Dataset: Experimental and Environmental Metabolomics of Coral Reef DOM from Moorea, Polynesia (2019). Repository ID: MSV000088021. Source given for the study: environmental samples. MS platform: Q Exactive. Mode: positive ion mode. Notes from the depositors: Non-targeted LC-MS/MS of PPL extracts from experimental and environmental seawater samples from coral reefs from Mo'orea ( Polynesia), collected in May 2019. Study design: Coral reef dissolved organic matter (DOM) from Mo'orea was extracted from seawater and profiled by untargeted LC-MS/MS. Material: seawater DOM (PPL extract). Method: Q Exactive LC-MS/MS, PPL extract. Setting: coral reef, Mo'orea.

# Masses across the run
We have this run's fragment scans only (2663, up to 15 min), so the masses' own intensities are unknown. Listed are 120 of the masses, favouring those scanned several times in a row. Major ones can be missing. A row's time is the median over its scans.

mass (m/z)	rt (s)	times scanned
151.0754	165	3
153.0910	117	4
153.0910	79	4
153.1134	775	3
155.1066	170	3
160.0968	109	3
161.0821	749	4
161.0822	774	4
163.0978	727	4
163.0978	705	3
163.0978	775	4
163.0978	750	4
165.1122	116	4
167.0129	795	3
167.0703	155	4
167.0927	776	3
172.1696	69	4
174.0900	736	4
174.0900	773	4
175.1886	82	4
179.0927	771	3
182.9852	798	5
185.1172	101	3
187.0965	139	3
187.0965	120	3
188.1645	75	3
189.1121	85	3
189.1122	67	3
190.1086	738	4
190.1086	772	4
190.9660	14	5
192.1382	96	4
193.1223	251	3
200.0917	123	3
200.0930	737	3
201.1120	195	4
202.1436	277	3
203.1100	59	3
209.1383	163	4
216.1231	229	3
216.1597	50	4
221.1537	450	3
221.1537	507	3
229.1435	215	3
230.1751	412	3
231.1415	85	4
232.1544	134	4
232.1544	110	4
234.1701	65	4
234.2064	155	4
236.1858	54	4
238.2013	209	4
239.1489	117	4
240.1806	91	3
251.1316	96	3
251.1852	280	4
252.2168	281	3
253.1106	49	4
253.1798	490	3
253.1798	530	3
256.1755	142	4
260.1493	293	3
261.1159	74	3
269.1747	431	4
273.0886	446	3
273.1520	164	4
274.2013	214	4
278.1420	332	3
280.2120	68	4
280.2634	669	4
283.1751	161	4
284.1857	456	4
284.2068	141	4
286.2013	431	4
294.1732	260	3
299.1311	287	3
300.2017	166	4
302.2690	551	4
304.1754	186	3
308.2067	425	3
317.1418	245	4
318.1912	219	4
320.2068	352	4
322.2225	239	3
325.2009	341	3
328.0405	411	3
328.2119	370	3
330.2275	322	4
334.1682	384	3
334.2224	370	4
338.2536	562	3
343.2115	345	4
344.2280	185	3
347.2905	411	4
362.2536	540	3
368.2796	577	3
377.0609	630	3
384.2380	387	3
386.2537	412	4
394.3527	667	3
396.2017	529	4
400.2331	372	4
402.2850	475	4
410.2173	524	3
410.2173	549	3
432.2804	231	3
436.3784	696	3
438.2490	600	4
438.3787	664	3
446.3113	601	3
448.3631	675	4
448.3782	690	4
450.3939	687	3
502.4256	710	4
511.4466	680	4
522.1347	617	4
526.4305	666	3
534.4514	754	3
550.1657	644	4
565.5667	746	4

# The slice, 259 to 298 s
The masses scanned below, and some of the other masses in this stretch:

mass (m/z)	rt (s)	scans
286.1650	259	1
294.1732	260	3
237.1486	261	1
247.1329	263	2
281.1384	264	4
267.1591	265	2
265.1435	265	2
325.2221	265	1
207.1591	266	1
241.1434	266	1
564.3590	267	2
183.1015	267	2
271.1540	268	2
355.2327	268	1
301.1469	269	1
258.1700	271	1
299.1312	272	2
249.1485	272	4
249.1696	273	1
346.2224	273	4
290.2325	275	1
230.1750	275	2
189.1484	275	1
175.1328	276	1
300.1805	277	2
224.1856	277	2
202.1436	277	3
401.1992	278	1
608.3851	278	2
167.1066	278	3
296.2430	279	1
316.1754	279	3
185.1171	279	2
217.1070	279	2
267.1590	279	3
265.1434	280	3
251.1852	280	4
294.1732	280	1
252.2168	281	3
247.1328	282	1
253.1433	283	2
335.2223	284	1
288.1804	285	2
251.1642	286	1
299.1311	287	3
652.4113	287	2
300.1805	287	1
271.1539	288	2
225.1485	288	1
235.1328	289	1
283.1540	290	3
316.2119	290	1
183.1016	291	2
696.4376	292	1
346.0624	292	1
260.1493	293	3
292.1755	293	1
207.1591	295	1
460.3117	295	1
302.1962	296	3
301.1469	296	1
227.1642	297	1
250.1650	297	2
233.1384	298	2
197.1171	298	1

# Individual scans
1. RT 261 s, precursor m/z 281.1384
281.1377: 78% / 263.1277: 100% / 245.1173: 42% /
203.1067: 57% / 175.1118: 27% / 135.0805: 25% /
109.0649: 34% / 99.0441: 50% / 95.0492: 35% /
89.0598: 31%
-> Ion formula C15H21O5+; adduct and structure open.
Assigned peaks:
  m/z 89.0598 C4H9O2+ (loss of C11H12O3)
  m/z 95.0492 C6H7O+ (loss of C9H14O4)
  m/z 99.0441 C5H7O2+ (loss of C10H14O3)
  m/z 109.0649 C7H9O+ (loss of C8H12O4)
  m/z 135.0805 C9H11O+ (loss of C6H10O4)
  m/z 175.1118 C12H15O+ (loss of C3H6O4)
  m/z 203.1067 C13H15O2+ (loss of C2H6O3)
  m/z 245.1173 C15H17O3+ (loss of 2 H2O)
  m/z 263.1277 C15H19O4+ (loss of H2O)
  m/z 281.1377 C15H21O5+ (precursor)

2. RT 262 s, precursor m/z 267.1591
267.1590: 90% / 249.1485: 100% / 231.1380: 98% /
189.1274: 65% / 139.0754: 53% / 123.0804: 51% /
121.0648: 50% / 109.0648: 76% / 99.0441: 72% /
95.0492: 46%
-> Ion formula C15H23O4+; adduct and structure open.
Assigned peaks:
  m/z 95.0492 C6H7O+ (loss of C9H16O3)
  m/z 99.0441 C5H7O2+ (loss of C10H16O2)
  m/z 109.0648 C7H9O+ (loss of C8H14O3)
  m/z 121.0648 C8H9O+ (loss of C7H14O3)
  m/z 139.0754 C8H11O2+ (loss of C7H12O2)
  m/z 189.1274 C13H17O+ (loss of C2H6O3)
  m/z 231.1380 C15H19O2+ (loss of 2 H2O)
  m/z 249.1485 C15H21O3+ (loss of H2O)
  m/z 267.1590 C15H23O4+ (precursor)

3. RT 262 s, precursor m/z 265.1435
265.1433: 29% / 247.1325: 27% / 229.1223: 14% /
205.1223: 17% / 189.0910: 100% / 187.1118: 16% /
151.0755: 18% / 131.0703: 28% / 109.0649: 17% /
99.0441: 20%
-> Ion formula C15H21O4+; adduct and structure open.
Assigned peaks:
  m/z 99.0441 C5H7O2+ (loss of C10H14O2)
  m/z 109.0649 C7H9O+ (loss of C8H12O3)
  m/z 131.0703 C6H11O3+ (loss of C9H10O)
  m/z 151.0755 C9H11O2+ (loss of C6H10O2)
  m/z 187.1118 C13H15O+ (loss of C2H6O3)
  m/z 189.0910 C12H13O2+ (loss of C3H8O2)
  m/z 205.1223 C13H17O2+ (loss of C2H4O2)
  m/z 229.1223 C15H17O2+ (loss of 2 H2O)
  m/z 247.1325 C15H19O3+ (loss of H2O)
  m/z 265.1433 C15H21O4+ (precursor)

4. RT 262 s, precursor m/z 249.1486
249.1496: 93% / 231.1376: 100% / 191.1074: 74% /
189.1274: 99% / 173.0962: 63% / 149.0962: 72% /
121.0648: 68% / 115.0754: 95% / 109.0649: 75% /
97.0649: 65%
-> Ion formula C15H21O3+; adduct and structure open.
Assigned peaks:
  m/z 97.0649 C6H9O+ (loss of C9H12O2)
  m/z 109.0649 C7H9O+ (loss of C8H12O2)
  m/z 115.0754 C6H11O2+ (loss of C9H10O)
  m/z 121.0648 C8H9O+ (loss of C7H12O2)
  m/z 149.0962 C10H13O+ (loss of C5H8O2)
  m/z 173.0962 C12H13O+ (loss of C3H8O2)
  m/z 189.1274 C13H17O+ (loss of C2H4O2)
  m/z 191.1074 C12H15O2+ (loss of C3H6O)
  m/z 231.1376 C15H19O2+ (loss of H2O)
  m/z 249.1496 C15H21O3+ (precursor)

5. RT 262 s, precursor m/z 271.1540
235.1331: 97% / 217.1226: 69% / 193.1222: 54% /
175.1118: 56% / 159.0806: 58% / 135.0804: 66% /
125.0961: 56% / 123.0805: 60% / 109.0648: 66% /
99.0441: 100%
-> Ion formula C14H23O5+; adduct and structure open.
Assigned peaks:
  m/z 99.0441 C5H7O2+ (loss of C9H16O3)
  m/z 109.0648 C7H9O+ (loss of C7H14O4)
  m/z 125.0961 C8H13O+ (loss of C6H10O4)
  m/z 135.0804 C9H11O+ (loss of C5H12O4)
  m/z 159.0806 C11H11O+
  m/z 175.1118 C12H15O+
  m/z 193.1222 C12H17O2+ (loss of C2H6O3)
  m/z 217.1226 C14H17O2+ (loss of 3 H2O)
  m/z 235.1331 C14H19O3+ (loss of 2 H2O)

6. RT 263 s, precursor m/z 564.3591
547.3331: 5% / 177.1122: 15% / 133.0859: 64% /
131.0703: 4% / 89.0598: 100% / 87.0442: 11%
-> Neutral formula C24H50O13 ([M+NH4]+); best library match dodecaethylene glycol, SMILES OCCOCCOCCOCCOCCOCCOCCOCCOCCOCCOCCOCCO.
Assigned peaks:
  m/z 87.0442 C4H7O2+
  m/z 89.0598 C4H9O2+
  m/z 131.0703 C6H11O3+
  m/z 177.1122 C8H17O4+
  m/z 547.3331 C24H51O13+ (loss of NH3)

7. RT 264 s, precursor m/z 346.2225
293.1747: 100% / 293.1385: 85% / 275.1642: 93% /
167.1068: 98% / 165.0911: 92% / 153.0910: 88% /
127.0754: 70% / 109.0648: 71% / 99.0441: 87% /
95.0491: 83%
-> Ion C17H32NO6+, likely [M+NH4]+ of C17H28O6; structure open.
Assigned peaks:
  m/z 95.0491 C6H7O+
  m/z 99.0441 C5H7O2+
  m/z 109.0648 C7H9O+
  m/z 127.0754 C7H11O2+
  m/z 153.0910 C9H13O2+ (loss of C8H19NO4)
  m/z 165.0911 C10H13O2+
  m/z 167.1068 C10H15O2+ (loss of C7H17NO4)
  m/z 275.1642 C17H23O3+
  m/z 293.1747 C17H25O4+ (loss of 2 H2O + NH3)

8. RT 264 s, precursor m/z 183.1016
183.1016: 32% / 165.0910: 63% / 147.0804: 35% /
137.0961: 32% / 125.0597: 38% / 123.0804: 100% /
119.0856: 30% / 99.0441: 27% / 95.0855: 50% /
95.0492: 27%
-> Ion formula C10H15O3+; adduct and structure open.
Assigned peaks:
  m/z 95.0492 C6H7O+ (loss of C4H8O2)
  m/z 95.0855 C7H11+ (loss of C3H4O3)
  m/z 99.0441 C5H7O2+ (loss of C5H8O)
  m/z 119.0856 C9H11+ (loss of CH2O2 + H2O)
  m/z 125.0597 C7H9O2+ (loss of C3H6O)
  m/z 137.0961 C9H13O+ (loss of CH2O2)
  m/z 147.0804 C10H11O+ (loss of 2 H2O)
  m/z 165.0910 C10H13O2+ (loss of H2O)
  m/z 183.1016 C10H15O3+ (precursor)

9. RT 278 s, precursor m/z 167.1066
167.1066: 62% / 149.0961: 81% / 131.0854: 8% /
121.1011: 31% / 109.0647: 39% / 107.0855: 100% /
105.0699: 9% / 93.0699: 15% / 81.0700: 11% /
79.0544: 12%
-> Ion formula C10H15O2+; adduct and structure open. Possibly formed in the source.
Assigned peaks:
  m/z 79.0544 C6H7+ (loss of C4H8O2)
  m/z 81.0700 C6H9+ (loss of C4H6O2)
  m/z 93.0699 C7H9+ (loss of C3H6O2)
  m/z 105.0699 C8H9+ (loss of C2H6O2)
  m/z 107.0855 C8H11+ (loss of C2H4O2)
  m/z 109.0647 C7H9O+ (loss of C3H6O)
  m/z 131.0854 C10H11+ (loss of 2 H2O)
  m/z 149.0961 C10H13O+ (loss of H2O)
  m/z 167.1066 C10H15O2+ (precursor)

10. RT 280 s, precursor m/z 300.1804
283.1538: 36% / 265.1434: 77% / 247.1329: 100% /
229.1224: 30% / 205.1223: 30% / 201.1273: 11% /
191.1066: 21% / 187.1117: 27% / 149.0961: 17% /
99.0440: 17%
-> Level 3: related to the [M+NH4]+ ion of a known compound, C=C1C(=O)OC2C1CCC(C)C1(CCC(=O)O1)C2(C)O, with +H2 (+2.0157 Da). Ion C15H26NO5+, neutral C15H22O5. The scaffold is a hypothesis.
Assigned peaks:
  m/z 99.0440 C5H7O2+
  m/z 149.0961 C10H13O+ (loss of C5H13NO4)
  m/z 187.1117 C13H15O+
  m/z 191.1066 C12H15O2+
  m/z 201.1273 C14H17O+
  m/z 205.1223 C13H17O2+
  m/z 229.1224 C15H17O2+
  m/z 247.1329 C15H19O3+ (loss of 2 H2O + NH3)
  m/z 265.1434 C15H21O4+ (loss of H2O + NH3)
  m/z 283.1538 C15H23O5+ (loss of NH3)

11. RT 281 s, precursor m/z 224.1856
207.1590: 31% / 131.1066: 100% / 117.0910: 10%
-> Ion C10H26NO4+, likely [M+NH4]+ of C10H22O4; structure open.
Assigned peaks:
  m/z 117.0910 C6H13O2+
  m/z 131.1066 C7H15O2+
  m/z 207.1590 C10H23O4+ (loss of NH3)
Structure candidates for C10H22O4 [M+NH4]+, most likely first:
  COCC(C)OCC(C)OCC(C)O: 0.08
  3-[3-(3-methoxypropoxy)propoxy]propan-1-ol, COCCCOCCCOCCCO: 0.07
  1-[1-(2-methoxypropoxy)propan-2-yloxy]propan-2-ol, COC(C)COCC(C)OCC(C)O: 0.07
  1-[2-(2-methoxypropoxy)propoxy]propan-2-ol, COC(C)COC(C)COCC(C)O: 0.03
  other: 0.75

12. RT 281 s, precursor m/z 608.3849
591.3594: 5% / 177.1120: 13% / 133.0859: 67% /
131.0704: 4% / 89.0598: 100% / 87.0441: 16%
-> C26H54O14, [M+NH4]+: HO-PEG13-OH or an isomer (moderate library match). OCCOCCOCCOCCOCCOCCOCCOCCOCCOCCOCCOCCOCCO.
Assigned peaks:
  m/z 87.0441 C4H7O2+
  m/z 89.0598 C4H9O2+
  m/z 177.1120 C8H17O4+

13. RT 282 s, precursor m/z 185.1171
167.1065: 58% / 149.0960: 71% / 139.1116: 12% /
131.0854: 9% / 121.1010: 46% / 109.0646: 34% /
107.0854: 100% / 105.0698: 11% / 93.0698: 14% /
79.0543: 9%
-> Ion C10H17O3+, likely [M+H]+ of C10H16O3; structure open.
Assigned peaks:
  m/z 79.0543 C6H7+ (loss of C4H10O3)
  m/z 93.0698 C7H9+ (loss of C3H8O3)
  m/z 105.0698 C8H9+
  m/z 107.0854 C8H11+ (loss of C2H6O3)
  m/z 109.0646 C7H9O+ (loss of C3H8O2)
  m/z 131.0854 C10H11+ (loss of 3 H2O)
  m/z 139.1116 C9H15O+ (loss of CH2O2)
  m/z 149.0960 C10H13O+ (loss of 2 H2O)
  m/z 167.1065 C10H15O2+ (loss of H2O)
Structure candidates for C10H16O3 [M+H]+, most likely first:
  3-isopropenyl-6-oxoheptanoic acid, C=C(C)C(CCC(C)=O)CC(=O)O: 0.16
  CC(=O)CCCCC1CCC(=O)O1 (in silico): 0.08
  other: 0.76

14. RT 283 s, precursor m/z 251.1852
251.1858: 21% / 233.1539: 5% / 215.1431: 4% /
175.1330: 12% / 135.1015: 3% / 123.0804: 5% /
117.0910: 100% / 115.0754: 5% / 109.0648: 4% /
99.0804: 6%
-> Ion C12H27O5+, likely [M+H]+ of C12H26O5; structure open.
Assigned peaks:
  m/z 99.0804 C6H11O+
  m/z 115.0754 C6H11O2+
  m/z 117.0910 C6H13O2+ (loss of C6H14O3)
  m/z 175.1330 C9H19O3+ (loss of C3H8O2)
  m/z 251.1858 C12H27O5+ (precursor)
Structure candidates for C12H26O5 [M+H]+, most likely first:
  Tetrapropylene glycol, CC(O)COC(C)COC(C)COC(C)CO: 0.16
  3-[3-[3-(3-hydroxypropoxy)propoxy]propoxy]propan-1-ol, OCCCOCCCOCCCOCCCO: 0.07
  CC(O)COC(C)COCC(C)OCC(C)O: 0.06
  CC(O)COCC(C)OC(C)COCC(C)O: 0.04
  other: 0.67

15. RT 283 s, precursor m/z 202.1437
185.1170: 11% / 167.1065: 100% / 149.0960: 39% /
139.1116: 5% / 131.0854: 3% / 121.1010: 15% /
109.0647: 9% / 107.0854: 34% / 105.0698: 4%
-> Comes out with scan 13, and together they fit one molecule, C10H16O3, as [M+H]+ there and [M+NH4]+ here. So this ion is probably C10H20NO3+.
Assigned peaks:
  m/z 107.0854 C8H11+
  m/z 109.0647 C7H9O+
  m/z 139.1116 C9H15O+ (loss of CH5NO2)
  m/z 149.0960 C10H13O+ (loss of 2 H2O + NH3)
  m/z 167.1065 C10H15O2+ (loss of H2O + NH3)
  m/z 185.1170 C10H17O3+ (loss of NH3)
Structure candidates for C10H16O3 [M+NH4]+, most likely first:
  CC(=O)CCCCC1CCC(=O)O1 (in silico): 0.17
  CC(=O)CCC1CC(=O)OC1(C)C: 0.03
  6,6-dimethyl-5-(2-oxopropyl)oxan-2-one, CC(=O)CC1CCC(=O)OC1(C)C: 0.03
  other: 0.77

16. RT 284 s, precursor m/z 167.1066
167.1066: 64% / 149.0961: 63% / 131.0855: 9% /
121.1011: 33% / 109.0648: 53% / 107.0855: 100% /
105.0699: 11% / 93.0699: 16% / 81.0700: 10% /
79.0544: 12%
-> Ion formula C10H15O2+; adduct and structure open. Possibly formed in the source.
Assigned peaks:
  m/z 79.0544 C6H7+ (loss of C4H8O2)
  m/z 81.0700 C6H9+ (loss of C4H6O2)
  m/z 93.0699 C7H9+ (loss of C3H6O2)
  m/z 105.0699 C8H9+ (loss of C2H6O2)
  m/z 107.0855 C8H11+ (loss of C2H4O2)
  m/z 109.0648 C7H9O+ (loss of C3H6O)
  m/z 131.0855 C10H11+ (loss of 2 H2O)
  m/z 149.0961 C10H13O+ (loss of H2O)
  m/z 167.1066 C10H15O2+ (precursor)

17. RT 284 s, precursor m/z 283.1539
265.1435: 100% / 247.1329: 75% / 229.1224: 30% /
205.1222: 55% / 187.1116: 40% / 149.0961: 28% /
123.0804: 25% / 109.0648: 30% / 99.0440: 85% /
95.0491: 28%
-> Ion formula C15H23O5+; adduct and structure open. Another ion of the same compound would help confirm this.
Assigned peaks:
  m/z 95.0491 C6H7O+ (loss of C9H16O4)
  m/z 99.0440 C5H7O2+ (loss of C10H16O3)
  m/z 109.0648 C7H9O+ (loss of C8H14O4)
  m/z 149.0961 C10H13O+ (loss of C5H10O4)
  m/z 187.1116 C13H15O+
  m/z 205.1222 C13H17O2+ (loss of C2H6O3)
  m/z 229.1224 C15H17O2+ (loss of 3 H2O)
  m/z 247.1329 C15H19O3+ (loss of 2 H2O)
  m/z 265.1435 C15H21O4+ (loss of H2O)

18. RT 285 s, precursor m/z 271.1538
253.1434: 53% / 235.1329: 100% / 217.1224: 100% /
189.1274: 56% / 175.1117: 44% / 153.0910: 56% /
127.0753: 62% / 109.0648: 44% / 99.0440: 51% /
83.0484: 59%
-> Ion formula C14H23O5+; adduct and structure open.
Assigned peaks:
  m/z 83.0484 C5H7O+ (loss of C9H16O4)
  m/z 99.0440 C5H7O2+ (loss of C9H16O3)
  m/z 109.0648 C7H9O+ (loss of C7H14O4)
  m/z 127.0753 C7H11O2+ (loss of C7H12O3)
  m/z 153.0910 C9H13O2+ (loss of C5H10O3)
  m/z 175.1117 C12H15O+
  m/z 189.1274 C13H17O+
  m/z 217.1224 C14H17O2+ (loss of 3 H2O)
  m/z 235.1329 C14H19O3+ (loss of 2 H2O)
  m/z 253.1434 C14H21O4+ (loss of H2O)

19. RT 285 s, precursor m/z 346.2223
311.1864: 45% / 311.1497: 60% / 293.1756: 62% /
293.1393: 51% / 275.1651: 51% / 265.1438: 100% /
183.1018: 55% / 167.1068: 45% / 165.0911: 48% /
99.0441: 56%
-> Ion C17H32NO6+, likely [M+NH4]+ of C17H28O6; structure open.
Assigned peaks:
  m/z 99.0441 C5H7O2+
  m/z 165.0911 C10H13O2+
  m/z 167.1068 C10H15O2+ (loss of C7H17NO4)
  m/z 183.1018 C10H15O3+ (loss of C7H17NO3)
  m/z 265.1438 C15H21O4+
  m/z 275.1651 C17H23O3+
  m/z 293.1756 C17H25O4+ (loss of 2 H2O + NH3)

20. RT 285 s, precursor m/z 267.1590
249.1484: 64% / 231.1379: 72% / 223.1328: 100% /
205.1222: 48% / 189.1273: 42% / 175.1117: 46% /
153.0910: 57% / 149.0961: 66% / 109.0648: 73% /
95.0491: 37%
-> Ion formula C15H23O4+; adduct and structure open.
Assigned peaks:
  m/z 95.0491 C6H7O+ (loss of C9H16O3)
  m/z 109.0648 C7H9O+ (loss of C8H14O3)
  m/z 149.0961 C10H13O+ (loss of C5H10O3)
  m/z 153.0910 C9H13O2+ (loss of C6H10O2)
  m/z 175.1117 C12H15O+ (loss of C3H8O3)
  m/z 189.1273 C13H17O+ (loss of C2H6O3)
  m/z 205.1222 C13H17O2+ (loss of C2H6O2)
  m/z 223.1328 C13H19O3+ (loss of C2H4O)
  m/z 231.1379 C15H19O2+ (loss of 2 H2O)
  m/z 249.1484 C15H21O3+ (loss of H2O)

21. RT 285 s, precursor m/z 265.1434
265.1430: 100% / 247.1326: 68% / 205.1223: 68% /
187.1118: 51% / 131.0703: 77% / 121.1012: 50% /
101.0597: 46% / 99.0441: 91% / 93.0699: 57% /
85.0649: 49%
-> Ion formula C15H21O4+; adduct and structure open.
Assigned peaks:
  m/z 85.0649 C5H9O+ (loss of C10H12O3)
  m/z 93.0699 C7H9+ (loss of C8H12O4)
  m/z 99.0441 C5H7O2+ (loss of C10H14O2)
  m/z 101.0597 C5H9O2+ (loss of C10H12O2)
  m/z 131.0703 C6H11O3+ (loss of C9H10O)
  m/z 187.1118 C13H15O+ (loss of C2H6O3)
  m/z 205.1223 C13H17O2+ (loss of C2H4O2)
  m/z 247.1326 C15H19O3+ (loss of H2O)
  m/z 265.1430 C15H21O4+ (precursor)

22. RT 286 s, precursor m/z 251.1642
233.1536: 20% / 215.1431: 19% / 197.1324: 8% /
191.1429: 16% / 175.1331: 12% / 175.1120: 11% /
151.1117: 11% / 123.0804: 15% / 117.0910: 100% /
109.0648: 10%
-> Ion formula C15H23O3+; adduct and structure open.
Assigned peaks:
  m/z 109.0648 C7H9O+ (loss of C8H14O2)
  m/z 117.0910 C6H13O2+ (loss of C9H10O)
  m/z 151.1117 C10H15O+ (loss of C5H8O2)
  m/z 175.1120 C12H15O+ (loss of C3H8O2)
  m/z 175.1331 C9H19O3+ (loss of C6H4)
  m/z 191.1429 C13H19O+ (loss of C2H4O2)
  m/z 197.1324 C15H17+ (loss of 3 H2O)
  m/z 215.1431 C15H19O+ (loss of 2 H2O)
  m/z 233.1536 C15H21O2+ (loss of H2O)

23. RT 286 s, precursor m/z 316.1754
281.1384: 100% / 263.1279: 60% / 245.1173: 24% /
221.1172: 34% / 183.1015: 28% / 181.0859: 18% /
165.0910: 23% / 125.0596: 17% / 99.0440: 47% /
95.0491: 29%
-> Ion C15H26NO6+, likely [M+NH4]+ of C15H22O6; structure open.
Assigned peaks:
  m/z 95.0491 C6H7O+
  m/z 99.0440 C5H7O2+
  m/z 125.0596 C7H9O2+ (loss of C8H17NO4)
  m/z 165.0910 C10H13O2+ (loss of C5H13NO4)
  m/z 181.0859 C10H13O3+ (loss of C5H13NO3)
  m/z 183.1015 C10H15O3+ (loss of C5H11NO3)
  m/z 221.1172 C13H17O3+
  m/z 245.1173 C15H17O3+
  m/z 263.1279 C15H19O4+ (loss of 2 H2O + NH3)
  m/z 281.1384 C15H21O5+ (loss of H2O + NH3)

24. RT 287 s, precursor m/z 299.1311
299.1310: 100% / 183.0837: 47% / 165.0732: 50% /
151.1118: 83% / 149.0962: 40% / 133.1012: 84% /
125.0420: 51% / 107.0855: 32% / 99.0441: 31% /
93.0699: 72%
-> Ion formula C15H23O4S+; adduct and structure open.
Assigned peaks:
  m/z 93.0699 C7H9+
  m/z 99.0441 C5H7O2+
  m/z 107.0855 C8H11+ (loss of C7H12O4S)
  m/z 125.0420 C7H9S+ (loss of C8H14O4)
  m/z 149.0962 C10H13O+ (loss of C5H10O3S)
  m/z 151.1118 C10H15O+ (loss of C5H8O3S)
  m/z 165.0732 C10H13S+ (loss of C5H10O4)
  m/z 183.0837 C10H15OS+ (loss of C5H8O3)
  m/z 299.1310 C15H23O4S+ (precursor)

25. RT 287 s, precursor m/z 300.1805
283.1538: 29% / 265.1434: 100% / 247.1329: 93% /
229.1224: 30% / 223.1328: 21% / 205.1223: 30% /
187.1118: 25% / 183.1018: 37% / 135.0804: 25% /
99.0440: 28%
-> Ion C15H26NO5+, likely [M+NH4]+ of C15H22O5; structure open.
Assigned peaks:
  m/z 99.0440 C5H7O2+
  m/z 135.0804 C9H11O+ (loss of C6H15NO4)
  m/z 183.1018 C10H15O3+ (loss of C5H11NO2)
  m/z 187.1118 C13H15O+
  m/z 205.1223 C13H17O2+
  m/z 223.1328 C13H19O3+ (loss of C2H7NO2)
  m/z 229.1224 C15H17O2+
  m/z 247.1329 C15H19O3+ (loss of 2 H2O + NH3)
  m/z 265.1434 C15H21O4+ (loss of H2O + NH3)
  m/z 283.1538 C15H23O5+ (loss of NH3)

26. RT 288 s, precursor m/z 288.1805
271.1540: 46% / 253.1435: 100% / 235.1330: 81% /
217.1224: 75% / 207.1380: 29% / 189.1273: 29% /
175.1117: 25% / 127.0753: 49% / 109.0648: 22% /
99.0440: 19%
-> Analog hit: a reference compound | NC(CCCCCC(=O)O)CCCCC(=O)O | [M+H]+ | delta +42.0106 | +C2H2O. That gives C14H25NO5 ([M+H]+). Treat the relationship as a lead only.
Assigned peaks:
  m/z 109.0648 C7H9O+ (loss of C7H17NO4)
  m/z 127.0753 C7H11O2+ (loss of C7H15NO3)
  m/z 175.1117 C12H15O+
  m/z 189.1273 C13H17O+
  m/z 207.1380 C13H19O2+
  m/z 217.1224 C14H17O2+
  m/z 235.1330 C14H19O3+ (loss of 2 H2O + NH3)
  m/z 253.1435 C14H21O4+ (loss of H2O + NH3)
  m/z 271.1540 C14H23O5+ (loss of NH3)

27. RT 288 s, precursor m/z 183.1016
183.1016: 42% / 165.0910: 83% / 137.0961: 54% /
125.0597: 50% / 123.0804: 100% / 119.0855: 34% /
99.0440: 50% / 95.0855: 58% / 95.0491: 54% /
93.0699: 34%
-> Ion formula C10H15O3+; adduct and structure open.
Assigned peaks:
  m/z 93.0699 C7H9+ (loss of C3H6O3)
  m/z 95.0491 C6H7O+ (loss of C4H8O2)
  m/z 95.0855 C7H11+ (loss of C3H4O3)
  m/z 99.0440 C5H7O2+ (loss of C5H8O)
  m/z 119.0855 C9H11+ (loss of CH2O2 + H2O)
  m/z 125.0597 C7H9O2+ (loss of C3H6O)
  m/z 137.0961 C9H13O+ (loss of CH2O2)
  m/z 165.0910 C10H13O2+ (loss of H2O)
  m/z 183.1016 C10H15O3+ (precursor)

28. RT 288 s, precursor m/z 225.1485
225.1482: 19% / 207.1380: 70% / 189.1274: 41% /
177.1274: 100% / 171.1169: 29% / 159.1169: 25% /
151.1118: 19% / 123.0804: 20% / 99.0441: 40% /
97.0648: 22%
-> Ion C13H21O3+, likely [M+H]+ of C13H20O3; structure open.
Assigned peaks:
  m/z 97.0648 C6H9O+ (loss of C7H12O2)
  m/z 99.0441 C5H7O2+ (loss of C8H14O)
  m/z 151.1118 C10H15O+ (loss of C3H6O2)
  m/z 159.1169 C12H15+
  m/z 171.1169 C13H15+ (loss of 3 H2O)
  m/z 177.1274 C12H17O+ (loss of CH4O2)
  m/z 189.1274 C13H17O+ (loss of 2 H2O)
  m/z 207.1380 C13H19O2+ (loss of H2O)
  m/z 225.1482 C13H21O3+ (precursor)

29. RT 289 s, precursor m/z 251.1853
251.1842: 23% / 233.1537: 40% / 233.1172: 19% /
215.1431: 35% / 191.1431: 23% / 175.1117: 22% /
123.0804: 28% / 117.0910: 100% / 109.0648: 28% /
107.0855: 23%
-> Ion C12H27O5+, likely [M+H]+ of C12H26O5; structure open.
Assigned peaks:
  m/z 107.0855 C8H11+
  m/z 109.0648 C7H9O+
  m/z 117.0910 C6H13O2+ (loss of C6H14O3)
  m/z 251.1842 C12H27O5+ (precursor)

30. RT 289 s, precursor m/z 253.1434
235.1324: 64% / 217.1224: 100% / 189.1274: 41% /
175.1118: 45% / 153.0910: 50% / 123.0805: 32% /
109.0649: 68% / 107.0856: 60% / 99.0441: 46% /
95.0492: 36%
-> Level 3: related to the [M+H-H2O]+ ion of artemisinin, CC1CCC2C(C)C(=O)OC3OC4(C)CCC1C32OO4, with -C (-12.0000 Da). Ion formula C14H21O4+. The formula is firmer than the structure.
Assigned peaks:
  m/z 95.0492 C6H7O+ (loss of C8H14O3)
  m/z 107.0856 C8H11+ (loss of C6H10O4)
  m/z 109.0649 C7H9O+ (loss of C7H12O3)
  m/z 175.1118 C12H15O+ (loss of C2H6O3)
  m/z 189.1274 C13H17O+ (loss of CH2O2 + H2O)
  m/z 217.1224 C14H17O2+ (loss of 2 H2O)
  m/z 235.1324 C14H19O3+ (loss of H2O)

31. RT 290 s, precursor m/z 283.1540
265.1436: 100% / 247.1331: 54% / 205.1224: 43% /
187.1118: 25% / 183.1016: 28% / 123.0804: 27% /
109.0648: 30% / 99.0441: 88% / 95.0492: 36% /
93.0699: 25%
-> Ion formula C15H23O5+; adduct and structure open.
Assigned peaks:
  m/z 93.0699 C7H9+ (loss of C8H14O5)
  m/z 95.0492 C6H7O+ (loss of C9H16O4)
  m/z 99.0441 C5H7O2+ (loss of C10H16O3)
  m/z 109.0648 C7H9O+ (loss of C8H14O4)
  m/z 183.1016 C10H15O3+ (loss of C5H8O2)
  m/z 187.1118 C13H15O+
  m/z 205.1224 C13H17O2+ (loss of C2H6O3)
  m/z 247.1331 C15H19O3+ (loss of 2 H2O)
  m/z 265.1436 C15H21O4+ (loss of H2O)

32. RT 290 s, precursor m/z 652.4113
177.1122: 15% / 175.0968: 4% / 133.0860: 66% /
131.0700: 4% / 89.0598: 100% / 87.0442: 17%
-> Level 3: C28H58O15 | [M+NH4]+ | HO-PEG14-OH or isomer | OCCOCCOCCOCCOCCOCCOCCOCCOCCOCCOCCOCCOCCOCCO.
Assigned peaks:
  m/z 87.0442 C4H7O2+
  m/z 89.0598 C4H9O2+
  m/z 131.0700 C6H11O3+
  m/z 175.0968 C8H15O4+
  m/z 177.1122 C8H17O4+

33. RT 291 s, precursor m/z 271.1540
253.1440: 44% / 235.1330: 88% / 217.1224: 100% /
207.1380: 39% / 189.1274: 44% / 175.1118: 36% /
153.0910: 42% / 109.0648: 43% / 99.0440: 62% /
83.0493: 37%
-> Comes out with scan 26, and the two masses fit one molecule, C14H25NO5, as [M+H]+ there and [M+H-NH3]+ here. The ion is then C14H23O5+.
Assigned peaks:
  m/z 83.0493 C5H7O+ (loss of C9H16O4)
  m/z 99.0440 C5H7O2+ (loss of C9H16O3)
  m/z 109.0648 C7H9O+ (loss of C7H14O4)
  m/z 153.0910 C9H13O2+ (loss of C5H10O3)
  m/z 175.1118 C12H15O+
  m/z 189.1274 C13H17O+
  m/z 207.1380 C13H19O2+ (loss of CH2O2 + H2O)
  m/z 217.1224 C14H17O2+ (loss of 3 H2O)
  m/z 235.1330 C14H19O3+ (loss of 2 H2O)
  m/z 253.1440 C14H21O4+ (loss of H2O)

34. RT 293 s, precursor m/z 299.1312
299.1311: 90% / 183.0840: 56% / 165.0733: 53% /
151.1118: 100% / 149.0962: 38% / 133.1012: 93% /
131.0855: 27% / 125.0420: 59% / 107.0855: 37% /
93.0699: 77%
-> Ion formula C15H23O4S+; adduct and structure open.
Assigned peaks:
  m/z 93.0699 C7H9+
  m/z 107.0855 C8H11+ (loss of C7H12O4S)
  m/z 125.0420 C7H9S+ (loss of C8H14O4)
  m/z 131.0855 C10H11+ (loss of C5H12O4S)
  m/z 149.0962 C10H13O+ (loss of C5H10O3S)
  m/z 151.1118 C10H15O+ (loss of C5H8O3S)
  m/z 165.0733 C10H13S+ (loss of C5H10O4)
  m/z 183.0840 C10H15OS+ (loss of C5H8O3)
  m/z 299.1311 C15H23O4S+ (precursor)

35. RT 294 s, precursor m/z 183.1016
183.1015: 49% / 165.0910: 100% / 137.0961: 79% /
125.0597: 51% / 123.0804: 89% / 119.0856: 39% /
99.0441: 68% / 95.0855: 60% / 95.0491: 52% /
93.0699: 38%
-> Ion formula C10H15O3+; adduct and structure open.
Assigned peaks:
  m/z 93.0699 C7H9+ (loss of C3H6O3)
  m/z 95.0491 C6H7O+ (loss of C4H8O2)
  m/z 95.0855 C7H11+ (loss of C3H4O3)
  m/z 99.0441 C5H7O2+ (loss of C5H8O)
  m/z 119.0856 C9H11+ (loss of CH2O2 + H2O)
  m/z 125.0597 C7H9O2+ (loss of C3H6O)
  m/z 137.0961 C9H13O+ (loss of CH2O2)
  m/z 165.0910 C10H13O2+ (loss of H2O)
  m/z 183.1015 C10H15O3+ (precursor)

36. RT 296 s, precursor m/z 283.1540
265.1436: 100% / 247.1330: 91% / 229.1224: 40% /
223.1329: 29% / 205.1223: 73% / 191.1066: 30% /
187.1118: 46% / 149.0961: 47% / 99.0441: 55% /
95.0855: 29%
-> Ion formula C15H23O5+; adduct and structure open.
Assigned peaks:
  m/z 95.0855 C7H11+ (loss of C8H12O5)
  m/z 99.0441 C5H7O2+ (loss of C10H16O3)
  m/z 149.0961 C10H13O+ (loss of C5H10O4)
  m/z 187.1118 C13H15O+
  m/z 191.1066 C12H15O2+ (loss of C3H8O3)
  m/z 205.1223 C13H17O2+ (loss of C2H6O3)
  m/z 223.1329 C13H19O3+ (loss of C2H4O2)
  m/z 229.1224 C15H17O2+ (loss of 3 H2O)
  m/z 247.1330 C15H19O3+ (loss of 2 H2O)
  m/z 265.1436 C15H21O4+ (loss of H2O)

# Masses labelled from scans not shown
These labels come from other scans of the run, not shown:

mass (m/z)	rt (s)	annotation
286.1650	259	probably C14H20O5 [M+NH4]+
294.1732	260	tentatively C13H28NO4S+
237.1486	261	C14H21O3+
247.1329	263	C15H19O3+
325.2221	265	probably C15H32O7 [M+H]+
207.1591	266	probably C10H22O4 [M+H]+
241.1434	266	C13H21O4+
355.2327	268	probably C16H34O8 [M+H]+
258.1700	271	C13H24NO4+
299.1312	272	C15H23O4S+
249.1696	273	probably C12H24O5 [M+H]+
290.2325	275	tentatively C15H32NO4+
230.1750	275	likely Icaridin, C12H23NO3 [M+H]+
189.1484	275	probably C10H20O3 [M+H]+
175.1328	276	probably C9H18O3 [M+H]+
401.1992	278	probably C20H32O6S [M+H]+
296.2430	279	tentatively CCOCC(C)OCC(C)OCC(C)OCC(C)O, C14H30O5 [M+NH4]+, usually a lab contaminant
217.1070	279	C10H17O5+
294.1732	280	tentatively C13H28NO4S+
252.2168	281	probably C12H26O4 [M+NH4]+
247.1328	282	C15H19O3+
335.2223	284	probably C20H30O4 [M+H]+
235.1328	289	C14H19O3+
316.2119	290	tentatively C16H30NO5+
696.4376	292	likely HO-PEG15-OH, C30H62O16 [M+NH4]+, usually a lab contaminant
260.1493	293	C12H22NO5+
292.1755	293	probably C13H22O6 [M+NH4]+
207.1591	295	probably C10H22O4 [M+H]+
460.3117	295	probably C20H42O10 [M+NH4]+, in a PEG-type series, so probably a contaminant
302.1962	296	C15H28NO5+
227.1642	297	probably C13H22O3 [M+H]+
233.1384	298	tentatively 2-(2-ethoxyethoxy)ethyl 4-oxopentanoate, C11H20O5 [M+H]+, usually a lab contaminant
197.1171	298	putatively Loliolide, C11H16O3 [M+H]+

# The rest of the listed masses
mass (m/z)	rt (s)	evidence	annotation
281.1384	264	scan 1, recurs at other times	C15H21O5+ (perhaps background, or a peak's tail)
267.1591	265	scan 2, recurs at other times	C15H23O4+ (perhaps background, or a peak's tail)
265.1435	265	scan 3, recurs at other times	C15H21O4+ (perhaps background, or a peak's tail)
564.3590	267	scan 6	putatively dodecaethylene glycol, C24H50O13 [M+NH4]+, usually a lab contaminant
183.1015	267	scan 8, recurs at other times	C10H15O3+ (perhaps background, or a peak's tail)
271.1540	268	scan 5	C14H23O5+
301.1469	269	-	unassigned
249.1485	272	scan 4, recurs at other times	C15H21O3+ (perhaps background, or a peak's tail)
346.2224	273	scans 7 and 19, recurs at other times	probably C17H28O6 [M+NH4]+ (perhaps background, or a peak's tail)
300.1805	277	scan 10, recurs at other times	probably C15H22O5 [M+NH4]+ (perhaps background, or a peak's tail)
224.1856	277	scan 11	probably C10H22O4 [M+NH4]+
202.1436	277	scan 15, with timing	probably [M+NH4]+ of the molecule that gives 185.1171 (C10H16O3)
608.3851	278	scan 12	tentatively HO-PEG13-OH or an isomer, C26H54O14 [M+NH4]+, usually a lab contaminant
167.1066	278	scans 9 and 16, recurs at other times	C10H15O2+ (perhaps background, or a peak's tail)
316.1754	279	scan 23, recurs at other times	probably C15H22O6 [M+NH4]+ (perhaps background, or a peak's tail)
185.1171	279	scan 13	probably C10H16O3 [M+H]+
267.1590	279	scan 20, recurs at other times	C15H23O4+ (perhaps background, or a peak's tail)
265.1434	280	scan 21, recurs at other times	C15H21O4+ (perhaps background, or a peak's tail)
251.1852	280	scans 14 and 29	probably C12H26O5 [M+H]+
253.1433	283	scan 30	C14H21O4+
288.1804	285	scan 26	probably C14H25NO5 [M+H]+
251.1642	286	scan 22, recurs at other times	C15H23O3+ (perhaps background, or a peak's tail)
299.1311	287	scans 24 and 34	C15H23O4S+
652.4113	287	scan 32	tentatively HO-PEG14-OH or an isomer, C28H58O15 [M+NH4]+, usually a lab contaminant
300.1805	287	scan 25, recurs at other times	probably C15H22O5 [M+NH4]+ (perhaps background, or a peak's tail)
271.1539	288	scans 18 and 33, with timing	probably [M+H-NH3]+ of the molecule that gives 288.1804 (C14H25NO5)
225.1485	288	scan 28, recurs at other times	probably C13H20O3 [M+H]+ (perhaps background, or a peak's tail)
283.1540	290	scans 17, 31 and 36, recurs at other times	probably C15H23O5+ (perhaps background, or a peak's tail)
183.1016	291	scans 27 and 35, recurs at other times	C10H15O3+ (perhaps background, or a peak's tail)
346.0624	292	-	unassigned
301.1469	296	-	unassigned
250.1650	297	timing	probably [M+NH4]+ of the molecule that gives 233.1384 (tentatively 2-(2-ethoxyethoxy)ethyl 4-oxopentanoate), usually a lab contaminant

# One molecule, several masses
- At 279 s, 2 masses probably come from one molecule, C10H16O3: 185.1171 [M+H]+ and 202.1436 [M+NH4]+.
- At 285 s, 2 masses probably come from one molecule, C14H25NO5: 288.1804 [M+H]+ and 271.1539 [M+H-NH3]+.
- At 298 s, 2 masses probably come from one molecule, tentatively 2-(2-ethoxyethoxy)ethyl 4-oxopentanoate (C11H20O5), usually a lab contaminant: 233.1384 [M+H]+ and 250.1650 [M+NH4]+.